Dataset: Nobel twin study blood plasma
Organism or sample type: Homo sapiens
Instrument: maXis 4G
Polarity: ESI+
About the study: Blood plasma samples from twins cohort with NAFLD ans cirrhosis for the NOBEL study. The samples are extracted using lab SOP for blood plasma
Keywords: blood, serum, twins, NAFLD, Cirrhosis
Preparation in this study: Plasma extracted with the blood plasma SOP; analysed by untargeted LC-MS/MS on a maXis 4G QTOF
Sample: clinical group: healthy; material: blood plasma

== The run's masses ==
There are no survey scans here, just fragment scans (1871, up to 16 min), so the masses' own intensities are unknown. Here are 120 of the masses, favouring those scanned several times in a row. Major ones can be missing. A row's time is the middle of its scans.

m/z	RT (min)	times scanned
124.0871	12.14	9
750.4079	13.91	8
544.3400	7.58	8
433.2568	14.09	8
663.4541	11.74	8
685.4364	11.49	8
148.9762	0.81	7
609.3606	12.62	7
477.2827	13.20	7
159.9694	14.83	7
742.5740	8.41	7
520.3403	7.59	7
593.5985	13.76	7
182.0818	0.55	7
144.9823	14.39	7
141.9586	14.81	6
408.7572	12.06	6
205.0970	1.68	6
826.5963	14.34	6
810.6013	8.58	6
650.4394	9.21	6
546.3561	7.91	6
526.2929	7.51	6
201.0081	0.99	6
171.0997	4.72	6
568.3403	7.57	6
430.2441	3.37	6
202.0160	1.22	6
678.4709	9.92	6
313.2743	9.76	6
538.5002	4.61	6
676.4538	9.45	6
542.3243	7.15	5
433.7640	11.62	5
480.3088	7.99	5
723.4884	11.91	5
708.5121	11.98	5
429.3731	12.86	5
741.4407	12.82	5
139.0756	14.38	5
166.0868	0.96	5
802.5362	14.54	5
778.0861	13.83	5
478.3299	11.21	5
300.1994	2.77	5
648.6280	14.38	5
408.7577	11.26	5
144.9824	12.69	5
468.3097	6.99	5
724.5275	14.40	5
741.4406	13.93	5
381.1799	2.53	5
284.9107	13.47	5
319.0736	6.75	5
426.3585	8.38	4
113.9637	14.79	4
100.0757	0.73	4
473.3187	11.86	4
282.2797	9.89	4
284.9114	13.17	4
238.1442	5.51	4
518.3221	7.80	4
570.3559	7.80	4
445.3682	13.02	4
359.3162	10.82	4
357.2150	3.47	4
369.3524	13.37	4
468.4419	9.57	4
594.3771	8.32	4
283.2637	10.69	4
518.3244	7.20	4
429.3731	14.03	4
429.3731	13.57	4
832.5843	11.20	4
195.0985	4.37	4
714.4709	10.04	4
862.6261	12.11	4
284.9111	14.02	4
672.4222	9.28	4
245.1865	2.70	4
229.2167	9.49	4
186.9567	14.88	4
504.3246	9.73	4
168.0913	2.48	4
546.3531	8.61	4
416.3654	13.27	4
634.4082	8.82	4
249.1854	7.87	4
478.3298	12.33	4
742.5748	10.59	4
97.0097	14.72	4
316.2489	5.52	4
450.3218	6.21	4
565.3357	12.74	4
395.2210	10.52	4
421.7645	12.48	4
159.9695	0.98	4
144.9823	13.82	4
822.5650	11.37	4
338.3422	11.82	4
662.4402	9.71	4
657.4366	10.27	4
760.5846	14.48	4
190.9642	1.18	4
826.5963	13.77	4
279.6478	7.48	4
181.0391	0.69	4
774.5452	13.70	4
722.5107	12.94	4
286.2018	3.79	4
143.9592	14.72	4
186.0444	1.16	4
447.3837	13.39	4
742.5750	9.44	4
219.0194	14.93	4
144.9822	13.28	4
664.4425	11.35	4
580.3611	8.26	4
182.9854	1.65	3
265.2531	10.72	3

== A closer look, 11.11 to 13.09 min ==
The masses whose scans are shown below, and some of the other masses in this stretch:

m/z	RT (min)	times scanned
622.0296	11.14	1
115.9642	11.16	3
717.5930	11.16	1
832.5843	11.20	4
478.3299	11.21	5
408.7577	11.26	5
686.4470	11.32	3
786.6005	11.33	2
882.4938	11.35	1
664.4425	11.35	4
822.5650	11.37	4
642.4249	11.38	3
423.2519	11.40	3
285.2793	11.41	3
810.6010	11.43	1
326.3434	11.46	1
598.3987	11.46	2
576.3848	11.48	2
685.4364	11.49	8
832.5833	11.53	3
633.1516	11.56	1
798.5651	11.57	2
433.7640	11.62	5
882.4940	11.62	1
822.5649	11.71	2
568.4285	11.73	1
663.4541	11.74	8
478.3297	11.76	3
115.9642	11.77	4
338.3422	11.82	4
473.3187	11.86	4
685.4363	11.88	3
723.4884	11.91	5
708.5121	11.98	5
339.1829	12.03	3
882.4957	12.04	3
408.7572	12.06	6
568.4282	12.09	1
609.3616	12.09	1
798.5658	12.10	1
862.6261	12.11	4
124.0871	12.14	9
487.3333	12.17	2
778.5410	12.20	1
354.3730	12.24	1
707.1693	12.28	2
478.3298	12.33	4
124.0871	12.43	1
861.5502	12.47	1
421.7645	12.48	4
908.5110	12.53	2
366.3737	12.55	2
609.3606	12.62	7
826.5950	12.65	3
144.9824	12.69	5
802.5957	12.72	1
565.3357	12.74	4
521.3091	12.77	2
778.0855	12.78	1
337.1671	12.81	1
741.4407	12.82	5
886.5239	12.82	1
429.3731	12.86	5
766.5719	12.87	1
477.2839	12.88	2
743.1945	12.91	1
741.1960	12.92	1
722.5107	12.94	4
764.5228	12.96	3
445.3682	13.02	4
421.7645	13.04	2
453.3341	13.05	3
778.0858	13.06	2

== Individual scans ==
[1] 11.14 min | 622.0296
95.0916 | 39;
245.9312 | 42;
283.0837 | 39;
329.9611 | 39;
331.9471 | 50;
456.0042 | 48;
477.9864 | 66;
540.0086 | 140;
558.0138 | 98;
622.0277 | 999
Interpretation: Losses from the precursor: CH2O2 + H2O to 558.0138.

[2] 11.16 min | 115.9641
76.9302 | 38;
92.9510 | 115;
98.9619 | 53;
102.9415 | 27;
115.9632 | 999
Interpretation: Likely inorganic or metal-containing ion. This scan alone may not settle the call. Confidence 0.78.

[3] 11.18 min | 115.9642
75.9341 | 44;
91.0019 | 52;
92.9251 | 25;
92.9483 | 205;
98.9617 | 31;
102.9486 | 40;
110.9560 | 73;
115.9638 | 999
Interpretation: Likely inorganic or metal-containing ion. Confidence 0.80.

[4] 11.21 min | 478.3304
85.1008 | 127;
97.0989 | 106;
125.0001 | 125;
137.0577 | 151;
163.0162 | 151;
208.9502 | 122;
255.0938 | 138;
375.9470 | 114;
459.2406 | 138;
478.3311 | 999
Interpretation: Ion formula probably C24H49NO6P+. This scan alone may not settle the call.

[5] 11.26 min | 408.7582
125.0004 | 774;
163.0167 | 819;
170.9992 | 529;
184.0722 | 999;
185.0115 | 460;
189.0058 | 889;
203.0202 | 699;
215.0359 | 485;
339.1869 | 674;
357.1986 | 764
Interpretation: Unknown.

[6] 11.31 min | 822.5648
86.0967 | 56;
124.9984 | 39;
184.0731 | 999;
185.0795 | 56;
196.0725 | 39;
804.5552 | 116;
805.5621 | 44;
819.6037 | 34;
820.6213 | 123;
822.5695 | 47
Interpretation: Likely the lipid PC 38:6;O (C46H80NO9P, [M+H]+). Confidence 0.86.
Peak formulas, by exact mass: 86.0967 C5H12N+; 184.0731 C5H15NO4P+; 804.5552 C46H79NO8P+ (loss of H2O); 822.5695 precursor

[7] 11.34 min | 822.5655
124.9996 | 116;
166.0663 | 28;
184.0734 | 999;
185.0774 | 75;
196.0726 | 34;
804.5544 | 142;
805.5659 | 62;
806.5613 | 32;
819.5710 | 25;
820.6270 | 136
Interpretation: Likely the lipid PC 38:6;O (C46H80NO9P, [M+H]+). Confidence 0.86.
Peak formulas, by exact mass: 124.9996 C2H6O4P+; 184.0734 C5H15NO4P+; 804.5544 C46H79NO8P+ (loss of H2O)

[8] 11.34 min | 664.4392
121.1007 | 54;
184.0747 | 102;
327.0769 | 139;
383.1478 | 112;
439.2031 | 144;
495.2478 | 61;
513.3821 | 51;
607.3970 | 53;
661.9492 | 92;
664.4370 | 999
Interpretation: Small ions: 121.1007 C9H13+.

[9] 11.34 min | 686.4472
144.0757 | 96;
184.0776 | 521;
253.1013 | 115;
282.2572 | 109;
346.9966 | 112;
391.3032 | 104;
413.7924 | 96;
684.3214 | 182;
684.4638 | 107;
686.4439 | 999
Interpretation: Small ions: 144.0757 C5H10N3O2+.

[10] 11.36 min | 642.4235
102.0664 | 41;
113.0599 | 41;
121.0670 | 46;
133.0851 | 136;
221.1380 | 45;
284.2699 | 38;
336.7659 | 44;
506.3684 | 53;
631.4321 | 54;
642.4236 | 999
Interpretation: Unassigned.

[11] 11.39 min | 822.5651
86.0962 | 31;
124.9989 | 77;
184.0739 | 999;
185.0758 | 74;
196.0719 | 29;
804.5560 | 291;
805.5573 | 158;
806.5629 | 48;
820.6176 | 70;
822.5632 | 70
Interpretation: Likely the lipid PC 38:6;O (C46H80NO9P, [M+H]+). Confidence 0.90.
Peak formulas, by exact mass: 124.9989 C2H6O4P+; 184.0739 C5H15NO4P+; 804.5560 C46H79NO8P+ (loss of H2O); 805.5573 C46H80NO8P+•; 822.5632 precursor

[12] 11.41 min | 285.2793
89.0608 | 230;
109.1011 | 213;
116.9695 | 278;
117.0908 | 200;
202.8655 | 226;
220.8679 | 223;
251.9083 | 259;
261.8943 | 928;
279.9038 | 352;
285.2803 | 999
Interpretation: Ion formula probably C18H37O2+. Much of the strong signal is not assigned to this ion.

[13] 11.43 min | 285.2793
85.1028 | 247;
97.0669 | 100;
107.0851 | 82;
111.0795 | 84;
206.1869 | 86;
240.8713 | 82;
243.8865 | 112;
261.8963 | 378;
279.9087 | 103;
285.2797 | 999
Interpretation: Ion formula probably C18H37O2+.

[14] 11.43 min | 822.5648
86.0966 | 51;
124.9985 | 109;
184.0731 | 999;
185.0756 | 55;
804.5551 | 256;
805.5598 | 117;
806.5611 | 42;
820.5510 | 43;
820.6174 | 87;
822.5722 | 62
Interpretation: Likely the lipid PC 38:6;O (C46H80NO9P, [M+H]+). Confidence 0.89.
Peak formulas, by exact mass: 86.0966 C5H12N+; 184.0731 C5H15NO4P+; 804.5551 C46H79NO8P+ (loss of H2O); 822.5722 precursor

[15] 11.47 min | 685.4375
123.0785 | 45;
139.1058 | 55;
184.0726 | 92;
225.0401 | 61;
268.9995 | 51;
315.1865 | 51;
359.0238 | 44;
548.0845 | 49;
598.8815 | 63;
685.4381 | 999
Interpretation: No confident match or formula.

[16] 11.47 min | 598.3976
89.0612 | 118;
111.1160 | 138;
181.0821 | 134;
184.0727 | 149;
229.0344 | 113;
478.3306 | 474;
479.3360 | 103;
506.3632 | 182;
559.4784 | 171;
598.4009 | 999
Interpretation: Small ions: 111.1160 C8H15+.

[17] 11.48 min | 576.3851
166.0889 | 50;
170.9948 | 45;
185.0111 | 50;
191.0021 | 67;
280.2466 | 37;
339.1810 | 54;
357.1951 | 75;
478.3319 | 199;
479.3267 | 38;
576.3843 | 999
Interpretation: No confident match or formula.

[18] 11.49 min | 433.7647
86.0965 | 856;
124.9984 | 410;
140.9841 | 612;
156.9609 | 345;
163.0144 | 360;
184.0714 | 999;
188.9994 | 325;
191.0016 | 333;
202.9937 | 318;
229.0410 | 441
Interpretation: Small ions: 86.0965 C5H12N+.

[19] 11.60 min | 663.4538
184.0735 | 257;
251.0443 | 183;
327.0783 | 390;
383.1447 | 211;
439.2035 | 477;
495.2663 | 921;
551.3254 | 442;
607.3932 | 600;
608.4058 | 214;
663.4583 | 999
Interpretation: Ion C42H64O4P+, likely [M+H]+ of C42H63O4P; structure open. Confidence 0.82.
Peak formulas, by exact mass: 439.2035 C26H32O4P+; 495.2663 C30H40O4P+ (loss of C12H24); 551.3254 C34H48O4P+ (loss of C8H16); 607.3932 C38H56O4P+ (loss of C4H8); 663.4583 precursor
Possible structures for C42H63O4P [M+H]+ (probability): Tris(2,4-di-tert-butylphenyl)phosphate, CC(C)(C)c1ccc(OP(=O)(Oc2ccc(C(C)(C)C)cc2C(C)(C)C)Oc2ccc(C(C)(C)C)cc2C(C)(C)C)c(C(C)(C)C)c1 23%; tris(2,6-ditert-butylphenyl) phosphate, CC(C)(C)c1cccc(C(C)(C)C)c1OP(=O)(Oc1c(C(C)(C)C)cccc1C(C)(C)C)Oc1c(C(C)(C)C)cccc1C(C)(C)C 3%; not listed 74%

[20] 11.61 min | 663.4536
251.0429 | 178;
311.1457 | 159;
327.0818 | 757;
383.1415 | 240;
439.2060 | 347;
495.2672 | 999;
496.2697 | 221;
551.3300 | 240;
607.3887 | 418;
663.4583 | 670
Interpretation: [M+H]+ of C42H63O4P; probably Tris(2,4-di-tert-butylphenyl)phosphate, CC(C)(C)c1ccc(OP(=O)(Oc2ccc(C(C)(C)C)cc2C(C)(C)C)Oc2ccc(C(C)(C)C)cc2C(C)(C)C)c(C(C)(C)C)c1 or a near isomer. Confidence 0.73.
Peak formulas, by exact mass: 383.1415 C22H24O4P+; 439.2060 C26H32O4P+; 495.2672 C30H40O4P+ (loss of C12H24); 551.3300 C34H48O4P+ (loss of C8H16); 607.3887 C38H56O4P+ (loss of C4H8); 663.4583 precursor
Possible structures for C42H63O4P [M+H]+ (probability): Tris(2,4-di-tert-butylphenyl)phosphate, CC(C)(C)c1ccc(OP(=O)(Oc2ccc(C(C)(C)C)cc2C(C)(C)C)Oc2ccc(C(C)(C)C)cc2C(C)(C)C)c(C(C)(C)C)c1 48%; tris(2,5-ditert-butylphenyl) phosphate, CC(C)(C)c1ccc(C(C)(C)C)c(OP(=O)(Oc2cc(C(C)(C)C)ccc2C(C)(C)C)Oc2cc(C(C)(C)C)ccc2C(C)(C)C)c1 3%; tris(3,5-ditert-butylphenyl) phosphate, CC(C)(C)c1cc(OP(=O)(Oc2cc(C(C)(C)C)cc(C(C)(C)C)c2)Oc2cc(C(C)(C)C)cc(C(C)(C)C)c2)cc(C(C)(C)C)c1 3%; not listed 46%

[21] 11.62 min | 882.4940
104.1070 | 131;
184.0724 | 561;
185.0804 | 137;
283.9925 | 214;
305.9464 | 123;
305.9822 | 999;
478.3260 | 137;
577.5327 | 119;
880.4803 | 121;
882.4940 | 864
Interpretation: Small ions: 104.1070 C5H14NO+.

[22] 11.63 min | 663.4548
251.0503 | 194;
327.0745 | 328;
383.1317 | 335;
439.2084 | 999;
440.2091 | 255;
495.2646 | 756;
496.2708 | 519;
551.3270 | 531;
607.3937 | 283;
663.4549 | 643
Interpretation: Ion C42H64O4P+, likely [M+H]+ of C42H63O4P; structure open.

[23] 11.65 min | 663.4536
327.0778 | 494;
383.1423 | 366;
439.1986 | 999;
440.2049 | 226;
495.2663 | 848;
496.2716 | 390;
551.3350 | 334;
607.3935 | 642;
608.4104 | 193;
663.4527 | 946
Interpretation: [M+H]+ of C42H63O4P; best candidate, uncertain: Tris(2,4-di-tert-butylphenyl)phosphate, CC(C)(C)c1ccc(OP(=O)(Oc2ccc(C(C)(C)C)cc2C(C)(C)C)Oc2ccc(C(C)(C)C)cc2C(C)(C)C)c(C(C)(C)C)c1. Confidence 0.54.
Peak formulas, by exact mass: 327.0778 C18H16O4P+; 383.1423 C22H24O4P+; 495.2663 C30H40O4P+ (loss of C12H24); 607.3935 C38H56O4P+ (loss of C4H8); 663.4527 precursor
Possible structures for C42H63O4P [M+H]+ (probability): Tris(2,4-di-tert-butylphenyl)phosphate, CC(C)(C)c1ccc(OP(=O)(Oc2ccc(C(C)(C)C)cc2C(C)(C)C)Oc2ccc(C(C)(C)C)cc2C(C)(C)C)c(C(C)(C)C)c1 54%; not listed 46%

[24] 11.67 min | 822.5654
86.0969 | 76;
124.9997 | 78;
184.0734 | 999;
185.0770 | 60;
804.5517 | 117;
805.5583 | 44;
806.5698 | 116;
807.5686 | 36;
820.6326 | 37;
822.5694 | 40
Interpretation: Likely the lipid PC 38:6;O (C46H80NO9P, [M+H]+). Confidence 0.89.
Peak formulas, by exact mass: 86.0969 C5H12N+; 124.9997 C2H6O4P+; 184.0734 C5H15NO4P+; 804.5517 C46H79NO8P+ (loss of H2O); 822.5694 precursor

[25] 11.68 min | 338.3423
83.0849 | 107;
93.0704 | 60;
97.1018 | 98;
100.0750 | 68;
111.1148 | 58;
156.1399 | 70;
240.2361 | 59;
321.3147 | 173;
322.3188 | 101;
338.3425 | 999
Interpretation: A weak lead: FA 22:1 amide, C22H43NO, [M+H]+. This scan alone may not settle the call. Confidence 0.56.
Peak formulas, by exact mass: 83.0849 C6H11+; 93.0704 C7H9+; 97.1018 C7H13+; 100.0750 C5H10NO+; 321.3147 C22H41O+ (loss of NH3); 338.3425 precursor

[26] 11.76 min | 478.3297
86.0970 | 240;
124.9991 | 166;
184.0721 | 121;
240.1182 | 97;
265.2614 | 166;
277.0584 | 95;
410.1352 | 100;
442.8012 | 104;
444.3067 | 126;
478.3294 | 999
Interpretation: Ion formula probably C24H49NO6P+.

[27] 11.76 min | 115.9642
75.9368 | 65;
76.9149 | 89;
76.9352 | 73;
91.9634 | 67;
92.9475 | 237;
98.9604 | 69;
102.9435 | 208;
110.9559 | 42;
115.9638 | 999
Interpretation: Likely inorganic or metal-containing ion. Confidence 0.80.

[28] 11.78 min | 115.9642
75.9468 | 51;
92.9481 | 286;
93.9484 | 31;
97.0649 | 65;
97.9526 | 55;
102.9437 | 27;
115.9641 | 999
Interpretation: Likely inorganic or metal-containing ion. Confidence 0.80.

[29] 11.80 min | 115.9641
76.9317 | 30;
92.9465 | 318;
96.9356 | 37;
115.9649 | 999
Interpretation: Likely inorganic or metal-containing ion. This scan alone may not settle the call. Confidence 0.78.

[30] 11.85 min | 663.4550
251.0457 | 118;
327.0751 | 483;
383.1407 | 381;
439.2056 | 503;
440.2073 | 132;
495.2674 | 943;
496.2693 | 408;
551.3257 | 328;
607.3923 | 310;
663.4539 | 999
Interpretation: [M+H]+ of C42H63O4P; probably Tris(2,4-di-tert-butylphenyl)phosphate, CC(C)(C)c1ccc(OP(=O)(Oc2ccc(C(C)(C)C)cc2C(C)(C)C)Oc2ccc(C(C)(C)C)cc2C(C)(C)C)c(C(C)(C)C)c1 or a near isomer. Confidence 0.73.
Peak formulas, by exact mass: 251.0457 C12H12O4P+; 383.1407 C22H24O4P+; 439.2056 C26H32O4P+; 495.2674 C30H40O4P+ (loss of C12H24); 551.3257 C34H48O4P+ (loss of C8H16); 607.3923 C38H56O4P+ (loss of C4H8); 663.4539 precursor
Possible structures for C42H63O4P [M+H]+ (probability): Tris(2,4-di-tert-butylphenyl)phosphate, CC(C)(C)c1ccc(OP(=O)(Oc2ccc(C(C)(C)C)cc2C(C)(C)C)Oc2ccc(C(C)(C)C)cc2C(C)(C)C)c(C(C)(C)C)c1 43%; not listed 57%

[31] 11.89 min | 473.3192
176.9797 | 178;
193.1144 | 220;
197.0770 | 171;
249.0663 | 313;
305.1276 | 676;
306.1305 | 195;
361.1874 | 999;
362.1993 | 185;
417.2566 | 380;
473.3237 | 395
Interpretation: Ion formula C29H46O3P+; adduct and structure open. This scan alone may not settle the call. Much of the strong signal is not assigned to this ion.

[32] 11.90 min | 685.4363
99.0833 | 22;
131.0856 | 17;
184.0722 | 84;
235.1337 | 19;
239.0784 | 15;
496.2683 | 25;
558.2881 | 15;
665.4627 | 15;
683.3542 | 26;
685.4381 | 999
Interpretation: Small ions: 131.0856 C10H11+.

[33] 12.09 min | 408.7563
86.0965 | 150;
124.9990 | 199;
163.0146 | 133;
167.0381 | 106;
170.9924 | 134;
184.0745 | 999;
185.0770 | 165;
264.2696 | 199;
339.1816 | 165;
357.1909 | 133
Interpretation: Small ions: 86.0965 C5H12N+.

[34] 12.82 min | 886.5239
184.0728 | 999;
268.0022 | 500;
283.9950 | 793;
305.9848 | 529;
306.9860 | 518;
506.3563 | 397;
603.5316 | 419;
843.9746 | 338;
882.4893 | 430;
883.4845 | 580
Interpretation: Not annotated.

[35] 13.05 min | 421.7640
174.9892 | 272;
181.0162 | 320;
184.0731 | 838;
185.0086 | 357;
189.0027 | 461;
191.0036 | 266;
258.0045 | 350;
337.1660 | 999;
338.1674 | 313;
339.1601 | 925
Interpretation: Unknown.

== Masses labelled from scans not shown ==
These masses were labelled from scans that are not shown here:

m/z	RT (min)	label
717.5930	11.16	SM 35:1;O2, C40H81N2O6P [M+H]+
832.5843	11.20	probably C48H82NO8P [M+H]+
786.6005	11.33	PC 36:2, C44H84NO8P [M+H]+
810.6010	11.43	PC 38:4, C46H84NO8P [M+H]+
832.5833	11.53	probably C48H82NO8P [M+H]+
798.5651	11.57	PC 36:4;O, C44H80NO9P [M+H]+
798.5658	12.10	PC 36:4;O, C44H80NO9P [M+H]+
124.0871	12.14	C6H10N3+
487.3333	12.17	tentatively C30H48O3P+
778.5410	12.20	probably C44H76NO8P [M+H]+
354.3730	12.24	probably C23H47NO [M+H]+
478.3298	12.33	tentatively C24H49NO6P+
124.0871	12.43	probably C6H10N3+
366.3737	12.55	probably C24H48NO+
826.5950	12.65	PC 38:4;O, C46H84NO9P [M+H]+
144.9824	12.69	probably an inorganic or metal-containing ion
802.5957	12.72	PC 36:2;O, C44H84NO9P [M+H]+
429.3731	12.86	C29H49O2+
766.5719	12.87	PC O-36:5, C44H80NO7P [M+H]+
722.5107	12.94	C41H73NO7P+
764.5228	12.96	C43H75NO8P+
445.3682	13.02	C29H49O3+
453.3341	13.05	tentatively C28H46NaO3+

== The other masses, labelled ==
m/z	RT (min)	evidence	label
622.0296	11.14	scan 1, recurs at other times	no label (perhaps background, or a peak's tail)
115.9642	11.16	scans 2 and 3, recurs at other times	probably an inorganic or metal-containing ion (perhaps background, or a peak's tail)
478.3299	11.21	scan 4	tentatively C24H49NO6P+
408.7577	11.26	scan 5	no label
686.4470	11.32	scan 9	no label
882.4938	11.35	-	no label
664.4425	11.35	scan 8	no label
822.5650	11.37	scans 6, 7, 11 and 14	likely PC 38:6;O, C46H80NO9P [M+H]+
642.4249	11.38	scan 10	no label
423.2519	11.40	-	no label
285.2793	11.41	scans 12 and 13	tentatively C18H37O2+ (the spectrum may be mixed)
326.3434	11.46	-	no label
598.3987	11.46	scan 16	no label
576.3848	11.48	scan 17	no label
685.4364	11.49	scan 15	no label
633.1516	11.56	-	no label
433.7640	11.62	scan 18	no label
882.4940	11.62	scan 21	no label
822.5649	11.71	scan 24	likely PC 38:6;O, C46H80NO9P [M+H]+
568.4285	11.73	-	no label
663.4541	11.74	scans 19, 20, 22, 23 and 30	likely Tris(2,4-di-tert-butylphenyl)phosphate or an isomer, C42H63O4P [M+H]+, usually a lab contaminant
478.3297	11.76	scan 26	tentatively C24H49NO6P+
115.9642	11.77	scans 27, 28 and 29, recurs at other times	probably an inorganic or metal-containing ion (perhaps background, or a peak's tail)
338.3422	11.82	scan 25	tentatively FA 22:1 amide, C22H43NO [M+H]+, usually a lab contaminant
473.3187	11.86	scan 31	probably C29H46O3P+ (the spectrum may be mixed)
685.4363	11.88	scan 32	no label
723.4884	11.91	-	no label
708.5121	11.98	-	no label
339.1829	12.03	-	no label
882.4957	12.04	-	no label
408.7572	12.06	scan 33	no label
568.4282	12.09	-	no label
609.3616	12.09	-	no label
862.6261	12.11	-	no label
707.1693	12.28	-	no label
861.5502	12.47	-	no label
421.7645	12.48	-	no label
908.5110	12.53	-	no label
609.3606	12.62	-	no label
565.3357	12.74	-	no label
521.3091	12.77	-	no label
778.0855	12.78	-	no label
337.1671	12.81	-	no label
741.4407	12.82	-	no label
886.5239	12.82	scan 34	no label
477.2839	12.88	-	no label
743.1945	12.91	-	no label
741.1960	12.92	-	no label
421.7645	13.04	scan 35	no label
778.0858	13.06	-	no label